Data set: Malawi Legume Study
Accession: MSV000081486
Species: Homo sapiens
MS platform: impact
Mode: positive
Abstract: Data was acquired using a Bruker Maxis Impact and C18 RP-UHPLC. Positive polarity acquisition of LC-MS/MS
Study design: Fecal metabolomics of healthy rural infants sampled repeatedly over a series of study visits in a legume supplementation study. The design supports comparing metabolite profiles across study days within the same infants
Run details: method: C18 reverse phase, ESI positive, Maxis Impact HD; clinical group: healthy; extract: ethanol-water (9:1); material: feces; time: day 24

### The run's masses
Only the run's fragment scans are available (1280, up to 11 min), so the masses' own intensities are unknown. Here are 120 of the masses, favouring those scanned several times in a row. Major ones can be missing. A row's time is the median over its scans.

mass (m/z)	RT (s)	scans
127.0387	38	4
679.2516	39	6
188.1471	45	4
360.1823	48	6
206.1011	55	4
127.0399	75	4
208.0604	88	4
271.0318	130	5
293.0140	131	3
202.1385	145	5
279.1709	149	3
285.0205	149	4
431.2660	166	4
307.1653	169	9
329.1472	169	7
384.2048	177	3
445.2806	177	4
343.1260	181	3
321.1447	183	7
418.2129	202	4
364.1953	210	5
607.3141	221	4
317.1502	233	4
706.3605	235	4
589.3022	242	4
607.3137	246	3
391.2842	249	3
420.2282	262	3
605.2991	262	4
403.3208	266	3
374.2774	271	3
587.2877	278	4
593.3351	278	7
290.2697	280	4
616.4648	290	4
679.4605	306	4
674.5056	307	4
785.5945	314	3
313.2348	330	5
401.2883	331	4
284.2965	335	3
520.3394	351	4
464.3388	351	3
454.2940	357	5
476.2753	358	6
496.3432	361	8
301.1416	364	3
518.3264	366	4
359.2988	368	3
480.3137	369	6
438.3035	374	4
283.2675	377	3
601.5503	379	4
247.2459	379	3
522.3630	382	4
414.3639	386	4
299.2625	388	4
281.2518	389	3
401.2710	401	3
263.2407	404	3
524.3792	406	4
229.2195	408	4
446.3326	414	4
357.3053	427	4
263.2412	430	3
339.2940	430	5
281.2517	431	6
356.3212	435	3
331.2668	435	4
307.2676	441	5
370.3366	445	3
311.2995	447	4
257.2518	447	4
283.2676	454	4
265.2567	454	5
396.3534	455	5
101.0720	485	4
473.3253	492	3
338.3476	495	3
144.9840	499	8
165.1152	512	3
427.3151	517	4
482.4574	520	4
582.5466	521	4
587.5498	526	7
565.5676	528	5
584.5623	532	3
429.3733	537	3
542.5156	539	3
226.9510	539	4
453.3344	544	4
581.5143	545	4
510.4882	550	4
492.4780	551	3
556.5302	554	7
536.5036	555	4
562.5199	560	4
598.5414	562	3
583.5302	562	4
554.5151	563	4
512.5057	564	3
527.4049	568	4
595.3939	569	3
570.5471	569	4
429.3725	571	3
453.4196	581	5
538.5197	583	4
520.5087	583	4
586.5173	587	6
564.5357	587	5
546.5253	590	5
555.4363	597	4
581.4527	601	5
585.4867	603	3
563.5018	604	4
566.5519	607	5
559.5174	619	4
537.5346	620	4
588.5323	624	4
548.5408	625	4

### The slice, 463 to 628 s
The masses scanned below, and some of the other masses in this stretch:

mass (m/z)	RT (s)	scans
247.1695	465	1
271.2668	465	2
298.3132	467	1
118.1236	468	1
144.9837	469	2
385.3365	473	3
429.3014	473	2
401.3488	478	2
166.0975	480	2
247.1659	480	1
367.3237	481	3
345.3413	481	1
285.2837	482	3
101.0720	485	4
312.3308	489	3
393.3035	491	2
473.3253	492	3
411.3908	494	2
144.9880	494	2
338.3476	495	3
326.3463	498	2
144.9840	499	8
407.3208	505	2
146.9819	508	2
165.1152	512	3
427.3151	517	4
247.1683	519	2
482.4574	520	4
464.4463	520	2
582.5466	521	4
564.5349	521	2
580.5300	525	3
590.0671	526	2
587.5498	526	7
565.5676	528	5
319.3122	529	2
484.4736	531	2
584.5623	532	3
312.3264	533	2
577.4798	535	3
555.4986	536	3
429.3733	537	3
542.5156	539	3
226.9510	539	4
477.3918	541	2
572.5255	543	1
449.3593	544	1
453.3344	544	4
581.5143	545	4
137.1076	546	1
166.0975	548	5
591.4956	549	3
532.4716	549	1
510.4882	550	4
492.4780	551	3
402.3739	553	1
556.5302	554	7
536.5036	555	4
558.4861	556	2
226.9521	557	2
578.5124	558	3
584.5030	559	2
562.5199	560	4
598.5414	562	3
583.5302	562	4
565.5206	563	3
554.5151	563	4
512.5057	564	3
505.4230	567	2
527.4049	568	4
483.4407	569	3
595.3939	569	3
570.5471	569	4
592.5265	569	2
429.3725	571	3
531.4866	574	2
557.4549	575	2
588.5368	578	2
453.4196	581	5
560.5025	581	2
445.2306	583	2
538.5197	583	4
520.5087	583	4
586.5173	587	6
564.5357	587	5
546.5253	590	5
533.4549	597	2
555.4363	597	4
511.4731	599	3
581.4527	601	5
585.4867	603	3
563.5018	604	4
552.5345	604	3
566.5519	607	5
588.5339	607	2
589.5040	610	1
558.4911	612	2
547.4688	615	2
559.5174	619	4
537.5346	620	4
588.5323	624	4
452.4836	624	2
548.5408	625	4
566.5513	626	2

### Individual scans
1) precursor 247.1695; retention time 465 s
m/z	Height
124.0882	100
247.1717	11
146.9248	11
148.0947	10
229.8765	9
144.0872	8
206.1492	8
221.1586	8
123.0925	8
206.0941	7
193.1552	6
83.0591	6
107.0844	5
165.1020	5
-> Tentative composition C16H23O2+.
Peak formulas, by exact mass: 107.0844 = C8H11+ loss of C8H12O2 | 247.1717 = C16H23O2+ precursor

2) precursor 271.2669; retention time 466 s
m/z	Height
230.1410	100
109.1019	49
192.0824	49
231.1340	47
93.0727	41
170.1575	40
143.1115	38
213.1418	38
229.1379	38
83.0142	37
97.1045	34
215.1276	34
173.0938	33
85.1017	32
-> No confident formula. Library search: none.

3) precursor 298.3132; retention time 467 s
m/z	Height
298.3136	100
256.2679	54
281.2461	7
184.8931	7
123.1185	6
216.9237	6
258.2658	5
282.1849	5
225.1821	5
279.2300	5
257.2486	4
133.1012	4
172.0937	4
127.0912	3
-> No confident formula. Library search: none.

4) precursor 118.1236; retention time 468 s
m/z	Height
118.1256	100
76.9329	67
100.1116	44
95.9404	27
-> Tentative composition C6H16NO+. A better scan would help confirm this.

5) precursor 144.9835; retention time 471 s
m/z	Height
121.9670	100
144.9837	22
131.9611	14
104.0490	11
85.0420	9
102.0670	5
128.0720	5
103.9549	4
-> Tentative composition C5H2N2NaS+. A better scan would help confirm this. Some main peaks are unassigned, so the spectrum may be mixed.

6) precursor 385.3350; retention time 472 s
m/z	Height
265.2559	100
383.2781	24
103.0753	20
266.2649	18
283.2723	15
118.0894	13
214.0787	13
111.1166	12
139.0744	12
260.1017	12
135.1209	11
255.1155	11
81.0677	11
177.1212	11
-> Composition C23H45O4+; not identified further. A better scan would help confirm this. Some main peaks are unassigned, so the spectrum may be mixed.

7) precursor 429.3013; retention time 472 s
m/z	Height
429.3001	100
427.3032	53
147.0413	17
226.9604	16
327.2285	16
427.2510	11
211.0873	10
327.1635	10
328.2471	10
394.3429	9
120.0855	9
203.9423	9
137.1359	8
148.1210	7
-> Tentative composition C27H41O4+. A better scan would help confirm this.

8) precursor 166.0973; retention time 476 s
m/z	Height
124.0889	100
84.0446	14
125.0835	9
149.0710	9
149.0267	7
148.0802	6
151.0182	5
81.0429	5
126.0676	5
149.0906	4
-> Candidate ion formulas, none certain: C8H12N3O+ 0.88. Top candidate: [M+H]+ of C8H11N3O. Under C8H12N3O+: peaks explained: 149.0710 C8H9N2O+, 84.0446 C4H6NO+. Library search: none.

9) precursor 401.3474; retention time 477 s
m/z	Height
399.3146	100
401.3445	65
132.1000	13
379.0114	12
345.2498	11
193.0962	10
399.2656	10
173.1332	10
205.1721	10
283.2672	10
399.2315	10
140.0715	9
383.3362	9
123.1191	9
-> Fragments with one fitting formula: 173.1332 C13H17+, 140.0715 C7H10NO2+. No confident formula. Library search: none.

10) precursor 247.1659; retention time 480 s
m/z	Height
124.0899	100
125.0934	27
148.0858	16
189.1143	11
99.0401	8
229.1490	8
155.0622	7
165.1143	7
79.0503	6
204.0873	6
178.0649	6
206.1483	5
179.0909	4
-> Tentative composition C12H19N6+. A better scan would help confirm this. Some main peaks are unassigned, so the spectrum may be mixed.

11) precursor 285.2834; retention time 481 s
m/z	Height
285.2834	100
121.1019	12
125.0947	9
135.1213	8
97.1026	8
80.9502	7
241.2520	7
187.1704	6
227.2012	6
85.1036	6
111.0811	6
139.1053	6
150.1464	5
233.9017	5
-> No confident formula. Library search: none.

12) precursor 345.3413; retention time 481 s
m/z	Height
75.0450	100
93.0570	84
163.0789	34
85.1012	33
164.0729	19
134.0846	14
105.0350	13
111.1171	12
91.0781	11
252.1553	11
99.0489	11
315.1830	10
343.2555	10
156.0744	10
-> Fragments with one fitting formula: 111.1171 C8H15+, 85.1012 C6H13+, 75.0450 C3H7O2+. No confident formula. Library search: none.

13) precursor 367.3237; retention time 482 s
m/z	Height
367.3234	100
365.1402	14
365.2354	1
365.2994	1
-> Tentative composition C23H43O3+. A better scan would help confirm this.

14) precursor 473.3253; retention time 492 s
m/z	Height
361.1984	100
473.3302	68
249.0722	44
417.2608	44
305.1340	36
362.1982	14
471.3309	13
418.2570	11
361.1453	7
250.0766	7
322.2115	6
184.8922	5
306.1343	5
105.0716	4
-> Likely CC(C=O)=CC=COC(=O)CC(C)C1CCC2C3C(O)CC4CC(O)CCC4(C)C3CCC12C or a close isomer (C29H44O5, [M+H]+). A better scan would help confirm this.
Candidates for C29H44O5 [M+H]+, with the chance of each: CC(C=O)=CC=COC(=O)CC(C)C1CCC2C3C(O)CC4CC(O)CCC4(C)C3CCC12C (0.33) | something else (0.67)
Peak formulas, by exact mass: 361.1984 = C21H29O5+ loss of C8H16 | 417.2608 = C25H37O5+ loss of C4H8 | 473.3302 = C29H45O5+ precursor

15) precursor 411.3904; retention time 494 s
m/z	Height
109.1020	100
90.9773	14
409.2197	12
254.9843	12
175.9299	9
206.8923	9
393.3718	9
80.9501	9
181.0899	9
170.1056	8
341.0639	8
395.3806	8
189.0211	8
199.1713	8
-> Fragments with one fitting formula: 109.1020 C8H13+. No confident formula. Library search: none.

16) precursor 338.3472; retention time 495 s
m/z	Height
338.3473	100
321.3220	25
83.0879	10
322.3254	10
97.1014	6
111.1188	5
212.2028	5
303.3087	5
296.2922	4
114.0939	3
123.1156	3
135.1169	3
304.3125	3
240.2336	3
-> Losses from the precursor: NH3 to 321.3220, H2O + NH3 to 303.3087. Fragments with one fitting formula: 135.1169 C10H15+, 97.1014 C7H13+. No confident formula. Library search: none.

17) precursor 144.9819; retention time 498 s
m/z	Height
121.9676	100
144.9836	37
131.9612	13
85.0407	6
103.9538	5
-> Likely inorganic or metal-containing ion.

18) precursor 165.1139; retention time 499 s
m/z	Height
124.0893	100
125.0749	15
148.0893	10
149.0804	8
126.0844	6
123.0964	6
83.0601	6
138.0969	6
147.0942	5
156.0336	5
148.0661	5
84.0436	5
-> Tentative composition C8H13N4+. A better scan would help confirm this. Some main peaks are unassigned, so the spectrum may be mixed.

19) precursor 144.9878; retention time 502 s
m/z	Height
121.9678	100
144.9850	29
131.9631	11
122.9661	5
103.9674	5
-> Likely inorganic or metal-containing ion.

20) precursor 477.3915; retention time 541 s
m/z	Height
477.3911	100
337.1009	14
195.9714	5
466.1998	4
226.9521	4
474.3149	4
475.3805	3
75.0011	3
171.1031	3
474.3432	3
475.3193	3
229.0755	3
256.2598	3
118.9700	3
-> Composition C28H54NaO4+; not identified further. This ion alone may not settle the call.

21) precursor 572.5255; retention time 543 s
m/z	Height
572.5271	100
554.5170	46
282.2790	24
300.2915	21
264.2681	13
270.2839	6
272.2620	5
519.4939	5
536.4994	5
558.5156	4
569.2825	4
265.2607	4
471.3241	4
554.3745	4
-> Likely the lipid Cer 34:0;O4 (C34H69NO5, [M+H]+).
Peak formulas, by exact mass: 264.2681 = C18H34N+ | 282.2790 = C18H36NO+ | 300.2915 = C18H38NO2+ | 554.5170 = C34H68NO4+ loss of H2O | 572.5271 = C34H70NO5+ precursor

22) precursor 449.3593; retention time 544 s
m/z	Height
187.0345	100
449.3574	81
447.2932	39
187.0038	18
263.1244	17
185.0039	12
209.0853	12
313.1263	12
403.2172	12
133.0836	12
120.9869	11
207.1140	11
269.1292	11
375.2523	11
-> Tentative composition C26H50NaO4+. This ion alone may not settle the call. Some main peaks are unassigned, so the spectrum may be mixed.

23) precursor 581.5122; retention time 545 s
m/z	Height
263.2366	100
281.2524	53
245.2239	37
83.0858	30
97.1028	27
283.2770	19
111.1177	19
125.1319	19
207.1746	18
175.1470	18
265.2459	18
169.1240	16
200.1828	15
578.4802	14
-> Tentative composition C36H69O5+.

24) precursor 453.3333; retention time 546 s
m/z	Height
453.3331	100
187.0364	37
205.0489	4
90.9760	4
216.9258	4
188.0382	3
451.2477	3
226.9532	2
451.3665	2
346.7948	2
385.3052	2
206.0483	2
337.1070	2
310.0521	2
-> Tentative composition C30H45O3+. A better scan would help confirm this.

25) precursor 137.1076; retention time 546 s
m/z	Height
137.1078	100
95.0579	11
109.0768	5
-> Tentative composition C8H13N2+. A better scan would help confirm this.

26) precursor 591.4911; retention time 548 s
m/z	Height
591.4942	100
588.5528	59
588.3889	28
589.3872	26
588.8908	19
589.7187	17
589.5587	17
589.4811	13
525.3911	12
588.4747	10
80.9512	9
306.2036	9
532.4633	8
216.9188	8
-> Tentative composition C35H68NaO5+. This ion alone may not settle the call. Some main peaks are unassigned, so the spectrum may be mixed.

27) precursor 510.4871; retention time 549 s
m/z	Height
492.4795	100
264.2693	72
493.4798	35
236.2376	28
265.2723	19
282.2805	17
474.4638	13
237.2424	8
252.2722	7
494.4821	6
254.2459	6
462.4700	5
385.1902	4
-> Lipid: Cer 32:1;O2 (C32H63NO3, [M+H]+). Sum composition; the individual chains are not resolved.
Peak formulas, by exact mass: 236.2376 = C16H30N+ | 264.2693 = C18H34N+ | 282.2805 = C18H36NO+ | 462.4700 = C31H60NO+ loss of CH4O2 | 474.4638 = C32H60NO+ loss of 2 H2O | 492.4795 = C32H62NO2+ loss of H2O

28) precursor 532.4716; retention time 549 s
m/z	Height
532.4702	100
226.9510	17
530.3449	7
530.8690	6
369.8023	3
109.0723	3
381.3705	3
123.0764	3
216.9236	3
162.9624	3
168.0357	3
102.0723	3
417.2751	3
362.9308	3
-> Appears at about the same time as scan 27, and the two masses fit one molecule, C32H63NO3, as [M+H]+ there and [M+Na]+ here. That would make the ion C32H63NNaO3+.

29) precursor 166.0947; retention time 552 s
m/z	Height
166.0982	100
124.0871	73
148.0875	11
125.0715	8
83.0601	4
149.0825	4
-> Fragments with one fitting formula: 83.0601 C4H7N2+. Candidate ion formulas, none certain: C6H13N3NaO+ 0.11. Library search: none.

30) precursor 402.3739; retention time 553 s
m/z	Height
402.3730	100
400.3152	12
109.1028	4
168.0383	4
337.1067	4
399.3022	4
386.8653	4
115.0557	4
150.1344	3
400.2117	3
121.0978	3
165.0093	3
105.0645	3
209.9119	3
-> Tentative composition C27H48NO+. A better scan would help confirm this.

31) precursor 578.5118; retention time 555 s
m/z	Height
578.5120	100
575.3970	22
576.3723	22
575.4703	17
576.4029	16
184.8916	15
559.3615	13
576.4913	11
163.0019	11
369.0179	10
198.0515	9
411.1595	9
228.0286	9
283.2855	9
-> Composition C34H69NNaO4+; not identified further. This ion alone may not settle the call.

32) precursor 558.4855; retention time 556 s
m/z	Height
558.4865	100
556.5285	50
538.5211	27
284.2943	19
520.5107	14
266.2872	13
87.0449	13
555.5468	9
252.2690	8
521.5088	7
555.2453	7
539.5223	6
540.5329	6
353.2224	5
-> Composition C34H65NNaO3+; not identified further. This ion alone may not settle the call.

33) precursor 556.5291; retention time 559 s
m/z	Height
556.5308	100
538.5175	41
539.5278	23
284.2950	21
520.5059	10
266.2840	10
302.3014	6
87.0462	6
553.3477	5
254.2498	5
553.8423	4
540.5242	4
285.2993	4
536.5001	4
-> Likely the lipid Cer 34:0;O3 (C34H69NO4, [M+H]+).
Peak formulas, by exact mass: 254.2498 = C16H32NO+ | 266.2840 = C18H36N+ | 284.2950 = C18H38NO+ | 520.5059 = C34H66NO2+ loss of 2 H2O | 538.5175 = C34H68NO3+ loss of H2O | 556.5308 = C34H70NO4+ precursor

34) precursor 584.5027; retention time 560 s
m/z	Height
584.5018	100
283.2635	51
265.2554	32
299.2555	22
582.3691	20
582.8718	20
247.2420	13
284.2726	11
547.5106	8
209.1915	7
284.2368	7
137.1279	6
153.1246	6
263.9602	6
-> Composition C36H67NNaO3+; not identified further. This ion alone may not settle the call.

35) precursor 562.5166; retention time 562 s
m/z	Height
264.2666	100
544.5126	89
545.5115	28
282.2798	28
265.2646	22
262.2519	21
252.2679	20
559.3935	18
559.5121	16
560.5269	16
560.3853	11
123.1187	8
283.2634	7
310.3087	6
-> Fragments are those of a ceramide. Mass fits Cer 18:1;O2/18:2, C36H67NO3, as [M+H]+.
Peak formulas, by exact mass: 252.2679 = C17H34N+ | 262.2519 = C18H32N+ | 264.2666 = C18H34N+ | 282.2798 = C18H36NO+ | 283.2634 = C18H35O2+ | 310.3087 = C20H40NO+ | 544.5126 = C36H66NO2+ loss of H2O

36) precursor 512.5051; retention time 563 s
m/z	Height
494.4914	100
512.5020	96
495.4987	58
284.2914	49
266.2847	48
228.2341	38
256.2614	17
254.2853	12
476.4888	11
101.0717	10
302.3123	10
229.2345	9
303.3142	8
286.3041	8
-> Ion C32H66NO3+, likely [M+H]+ of C32H65NO3; structure open. Likely class: Sphingolipids. A better scan would help confirm this.
Peak formulas, by exact mass: 228.2341 = C14H30NO+ | 254.2853 = C17H36N+ | 266.2847 = C18H36N+ | 494.4914 = C32H64NO2+ loss of H2O | 512.5020 = C32H66NO3+ precursor

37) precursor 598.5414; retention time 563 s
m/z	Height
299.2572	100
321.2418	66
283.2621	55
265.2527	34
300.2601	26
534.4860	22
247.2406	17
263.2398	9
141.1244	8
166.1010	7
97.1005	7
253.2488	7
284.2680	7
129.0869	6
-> Tentative composition C36H72NO5+. Likely class: Glycerolipids.
Peak formulas, by exact mass: 97.1005 = C7H13+ | 247.2406 = C18H31+ | 265.2527 = C18H33O+ | 283.2621 = C18H35O2+ | 299.2572 = C18H35O3+ | 321.2418 = C20H33O3+ | 534.4860 = C34H64NO3+

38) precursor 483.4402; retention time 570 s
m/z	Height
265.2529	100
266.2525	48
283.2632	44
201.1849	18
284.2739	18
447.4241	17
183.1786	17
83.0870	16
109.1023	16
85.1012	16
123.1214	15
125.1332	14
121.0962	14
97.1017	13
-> Ion C30H59O4+, likely [M+H]+ of C30H58O4; structure open.
Candidates for C30H58O4 [M+H]+, with the chance of each: dodecanoyl 12-hydroxyoctadecanoate, CCCCCCCCCCCC(=O)OC(=O)CCCCCCCCCCC(O)CCCCCC (0.06) | 18-dodecanoyloxyoctadecanoic acid, CCCCCCCCCCCC(=O)OCCCCCCCCCCCCCCCCCC(=O)O (0.05) | 3-dodecanoyloxyoctadecanoic acid, CCCCCCCCCCCCCCCC(CC(=O)O)OC(=O)CCCCCCCCCCC (0.04) | something else (0.85)
Peak formulas, by exact mass: 85.1012 = C6H13+ | 97.1017 = C7H13+ | 109.1023 = C8H13+ | 125.1332 = C9H17+ | 201.1849 = C12H25O2+ | 265.2529 = C18H33O+ | 283.2632 = C18H35O2+

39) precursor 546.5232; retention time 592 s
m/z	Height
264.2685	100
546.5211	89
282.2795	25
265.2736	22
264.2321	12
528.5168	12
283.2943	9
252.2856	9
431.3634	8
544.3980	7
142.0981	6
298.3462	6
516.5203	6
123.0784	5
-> Composition C36H68NO2+; not identified further. Likely class: Sphingolipids.
Peak formulas, by exact mass: 264.2321 = C17H30NO+ | 264.2685 = C18H34N+ | 282.2795 = C18H36NO+ | 298.3462 = C20H44N+ | 528.5168 = C36H66NO+ loss of H2O | 546.5211 = C36H68NO2+ precursor

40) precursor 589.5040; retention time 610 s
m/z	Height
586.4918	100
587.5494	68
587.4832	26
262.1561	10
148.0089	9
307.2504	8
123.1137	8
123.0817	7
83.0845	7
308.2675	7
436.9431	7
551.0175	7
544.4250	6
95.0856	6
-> Fragments with one fitting formula: 123.0817 C8H11O+, 95.0856 C7H11+, 83.0845 C6H11+. No confident formula. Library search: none.

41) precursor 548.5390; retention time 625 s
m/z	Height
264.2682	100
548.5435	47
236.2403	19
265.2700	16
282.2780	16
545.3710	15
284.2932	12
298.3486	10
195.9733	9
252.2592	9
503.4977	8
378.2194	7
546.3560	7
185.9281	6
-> Composition C36H70NO2+; not identified further. Likely class: Sphingolipids.
Peak formulas, by exact mass: 264.2682 = C18H34N+ | 282.2780 = C18H36NO+ | 284.2932 = C18H38NO+ | 298.3486 = C20H44N+ | 548.5435 = C36H70NO2+ precursor

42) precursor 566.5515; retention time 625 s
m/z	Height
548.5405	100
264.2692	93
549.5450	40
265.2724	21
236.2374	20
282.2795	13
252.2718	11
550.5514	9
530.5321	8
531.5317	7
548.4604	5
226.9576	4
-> Lipid: Cer 18:1;O2/18:0 (C36H71NO3, [M+H]+).
Peak formulas, by exact mass: 236.2374 = C16H30N+ | 264.2692 = C18H34N+ | 282.2795 = C18H36NO+ | 530.5321 = C36H68NO+ loss of 2 H2O | 548.5405 = C36H70NO2+ loss of H2O

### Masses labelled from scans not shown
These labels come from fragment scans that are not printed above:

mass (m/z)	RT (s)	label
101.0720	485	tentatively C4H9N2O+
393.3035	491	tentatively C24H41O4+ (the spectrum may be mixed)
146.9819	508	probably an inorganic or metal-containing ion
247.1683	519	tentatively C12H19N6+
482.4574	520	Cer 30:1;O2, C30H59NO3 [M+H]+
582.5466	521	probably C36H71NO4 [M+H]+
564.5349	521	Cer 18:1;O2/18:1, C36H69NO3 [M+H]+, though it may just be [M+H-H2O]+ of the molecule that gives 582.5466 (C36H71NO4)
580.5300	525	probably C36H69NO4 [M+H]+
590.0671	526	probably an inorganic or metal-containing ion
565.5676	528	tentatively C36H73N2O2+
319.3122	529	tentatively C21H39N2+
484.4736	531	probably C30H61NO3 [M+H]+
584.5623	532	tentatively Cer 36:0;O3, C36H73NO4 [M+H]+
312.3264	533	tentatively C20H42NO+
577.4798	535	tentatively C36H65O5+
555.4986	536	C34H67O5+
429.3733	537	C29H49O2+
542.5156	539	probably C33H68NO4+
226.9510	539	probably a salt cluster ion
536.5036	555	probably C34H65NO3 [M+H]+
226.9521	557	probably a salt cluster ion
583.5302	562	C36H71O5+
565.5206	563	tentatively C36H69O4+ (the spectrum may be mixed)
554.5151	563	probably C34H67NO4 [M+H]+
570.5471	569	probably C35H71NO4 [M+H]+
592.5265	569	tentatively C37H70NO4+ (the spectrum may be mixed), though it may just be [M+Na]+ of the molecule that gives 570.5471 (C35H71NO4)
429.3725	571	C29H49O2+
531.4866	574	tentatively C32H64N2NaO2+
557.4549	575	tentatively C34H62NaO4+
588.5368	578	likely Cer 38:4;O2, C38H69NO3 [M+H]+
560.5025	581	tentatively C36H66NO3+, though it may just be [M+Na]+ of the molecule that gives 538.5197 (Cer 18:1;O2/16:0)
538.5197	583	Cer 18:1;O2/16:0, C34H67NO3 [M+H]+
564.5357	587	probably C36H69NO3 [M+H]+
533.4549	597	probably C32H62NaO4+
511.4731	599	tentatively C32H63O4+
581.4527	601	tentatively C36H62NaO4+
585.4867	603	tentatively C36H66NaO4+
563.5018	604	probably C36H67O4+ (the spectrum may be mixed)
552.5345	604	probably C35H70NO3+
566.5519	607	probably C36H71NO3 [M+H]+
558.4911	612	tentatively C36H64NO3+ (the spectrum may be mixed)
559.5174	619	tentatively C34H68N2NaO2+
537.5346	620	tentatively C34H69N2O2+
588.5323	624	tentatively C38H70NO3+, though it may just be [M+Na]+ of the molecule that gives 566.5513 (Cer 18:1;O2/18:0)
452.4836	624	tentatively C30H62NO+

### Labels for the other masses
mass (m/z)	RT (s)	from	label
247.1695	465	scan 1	tentatively C16H23O2+
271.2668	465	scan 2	unknown
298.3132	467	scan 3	unknown
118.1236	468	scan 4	tentatively C6H16NO+
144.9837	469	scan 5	tentatively C5H2N2NaS+ (the spectrum may be mixed)
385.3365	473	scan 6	probably C23H45O4+ (the spectrum may be mixed)
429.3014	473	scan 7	tentatively C27H41O4+
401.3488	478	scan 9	unknown
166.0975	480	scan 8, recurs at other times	unknown (perhaps background, or a peak's tail)
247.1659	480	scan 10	tentatively C12H19N6+ (the spectrum may be mixed)
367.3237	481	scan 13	tentatively C23H43O3+
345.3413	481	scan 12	unknown
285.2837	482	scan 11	unknown
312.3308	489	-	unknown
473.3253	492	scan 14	likely CC(C=O)=CC=COC(=O)CC(C)C1CCC2C3C(O)CC4CC(O)CCC4(C)C3CCC12C or an isomer, C29H44O5 [M+H]+
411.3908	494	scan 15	unknown
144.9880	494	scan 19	probably an inorganic or metal-containing ion
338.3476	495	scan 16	unknown
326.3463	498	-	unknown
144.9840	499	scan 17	probably an inorganic or metal-containing ion
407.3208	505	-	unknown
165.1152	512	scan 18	tentatively C8H13N4+ (the spectrum may be mixed)
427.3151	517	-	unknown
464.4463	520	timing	probably [M+H-H2O]+ of the molecule that gives 482.4574 (Cer 30:1;O2)
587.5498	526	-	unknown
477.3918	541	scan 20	probably C28H54NaO4+
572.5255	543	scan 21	likely Cer 34:0;O4, C34H69NO5 [M+H]+
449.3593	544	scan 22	tentatively C26H50NaO4+ (the spectrum may be mixed)
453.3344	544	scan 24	tentatively C30H45O3+
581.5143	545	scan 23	tentatively C36H69O5+
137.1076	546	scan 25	tentatively C8H13N2+
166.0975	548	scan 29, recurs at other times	unknown (perhaps background, or a peak's tail)
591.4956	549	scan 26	tentatively C35H68NaO5+ (the spectrum may be mixed)
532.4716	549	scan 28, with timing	probably [M+Na]+ of the molecule that gives 510.4882 (Cer 32:1;O2)
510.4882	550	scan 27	Cer 32:1;O2, C32H63NO3 [M+H]+
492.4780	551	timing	probably [M+H-H2O]+ of the molecule that gives 510.4882 (Cer 32:1;O2)
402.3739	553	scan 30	tentatively C27H48NO+
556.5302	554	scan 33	likely Cer 34:0;O3, C34H69NO4 [M+H]+
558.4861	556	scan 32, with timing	probably [M+Na]+ of the molecule that gives 536.5036 (C34H65NO3)
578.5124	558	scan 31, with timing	probably [M+Na]+ of the molecule that gives 556.5302 (likely Cer 34:0;O3)
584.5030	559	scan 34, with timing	probably [M+Na]+ of the molecule that gives 562.5199 (Cer 18:1;O2/18:2)
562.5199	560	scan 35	Cer 18:1;O2/18:2, C36H67NO3 [M+H]+
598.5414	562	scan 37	tentatively C36H72NO5+
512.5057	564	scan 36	probably C32H65NO3 [M+H]+
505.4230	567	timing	probably [M+Na]+ of the molecule that gives 483.4407 (C30H58O4)
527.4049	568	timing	probably [M+2Na-H]+ of the molecule that gives 483.4407 (C30H58O4)
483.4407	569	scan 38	probably C30H58O4 [M+H]+
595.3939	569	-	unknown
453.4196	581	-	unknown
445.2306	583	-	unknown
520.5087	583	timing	probably [M+H-H2O]+ of the molecule that gives 538.5197 (Cer 18:1;O2/16:0)
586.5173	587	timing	probably [M+Na]+ of the molecule that gives 564.5357 (C36H69NO3)
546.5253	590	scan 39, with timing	probably [M+H-H2O]+ of the molecule that gives 564.5357 (C36H69NO3)
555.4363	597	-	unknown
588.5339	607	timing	probably [M+Na]+ of the molecule that gives 566.5519 (C36H71NO3)
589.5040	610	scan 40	unknown
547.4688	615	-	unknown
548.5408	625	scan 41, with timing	probably [M+H-H2O]+ of the molecule that gives 566.5513 (Cer 18:1;O2/18:0)
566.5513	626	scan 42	Cer 18:1;O2/18:0, C36H71NO3 [M+H]+

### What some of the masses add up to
- At 520 s, 2 masses probably come from one molecule, Cer 30:1;O2 (C30H59NO3): 482.4574 [M+H]+ and 464.4463 [M+H-H2O]+.
- At 550 s, 3 masses probably come from one molecule, Cer 32:1;O2 (C32H63NO3): 510.4882 [M+H]+, 532.4716 [M+Na]+ and 492.4780 [M+H-H2O]+.
- At 554 s, 2 masses probably come from one molecule, likely Cer 34:0;O3 (C34H69NO4): 556.5302 [M+H]+ and 578.5124 [M+Na]+.
- At 555 s, 2 masses probably come from one molecule, C34H65NO3: 536.5036 [M+H]+ and 558.4861 [M+Na]+.
- At 560 s, 2 masses probably come from one molecule, Cer 18:1;O2/18:2 (C36H67NO3): 562.5199 [M+H]+ and 584.5030 [M+Na]+.
- At 569 s, 3 masses probably come from one molecule, C30H58O4: 483.4407 [M+H]+, 505.4230 [M+Na]+ and 527.4049 [M+2Na-H]+.
- At 583 s, 2 masses probably come from one molecule, Cer 18:1;O2/16:0 (C34H67NO3): 538.5197 [M+H]+ and 520.5087 [M+H-H2O]+.
- At 587 s, 3 masses probably come from one molecule, C36H69NO3: 564.5357 [M+H]+, 586.5173 [M+Na]+ and 546.5253 [M+H-H2O]+.
- At 607 s, 2 masses probably come from one molecule, C36H71NO3: 566.5519 [M+H]+ and 588.5339 [M+Na]+.
- At 626 s, 2 masses probably come from one molecule, Cer 18:1;O2/18:0 (C36H71NO3): 566.5513 [M+H]+ and 548.5408 [M+H-H2O]+.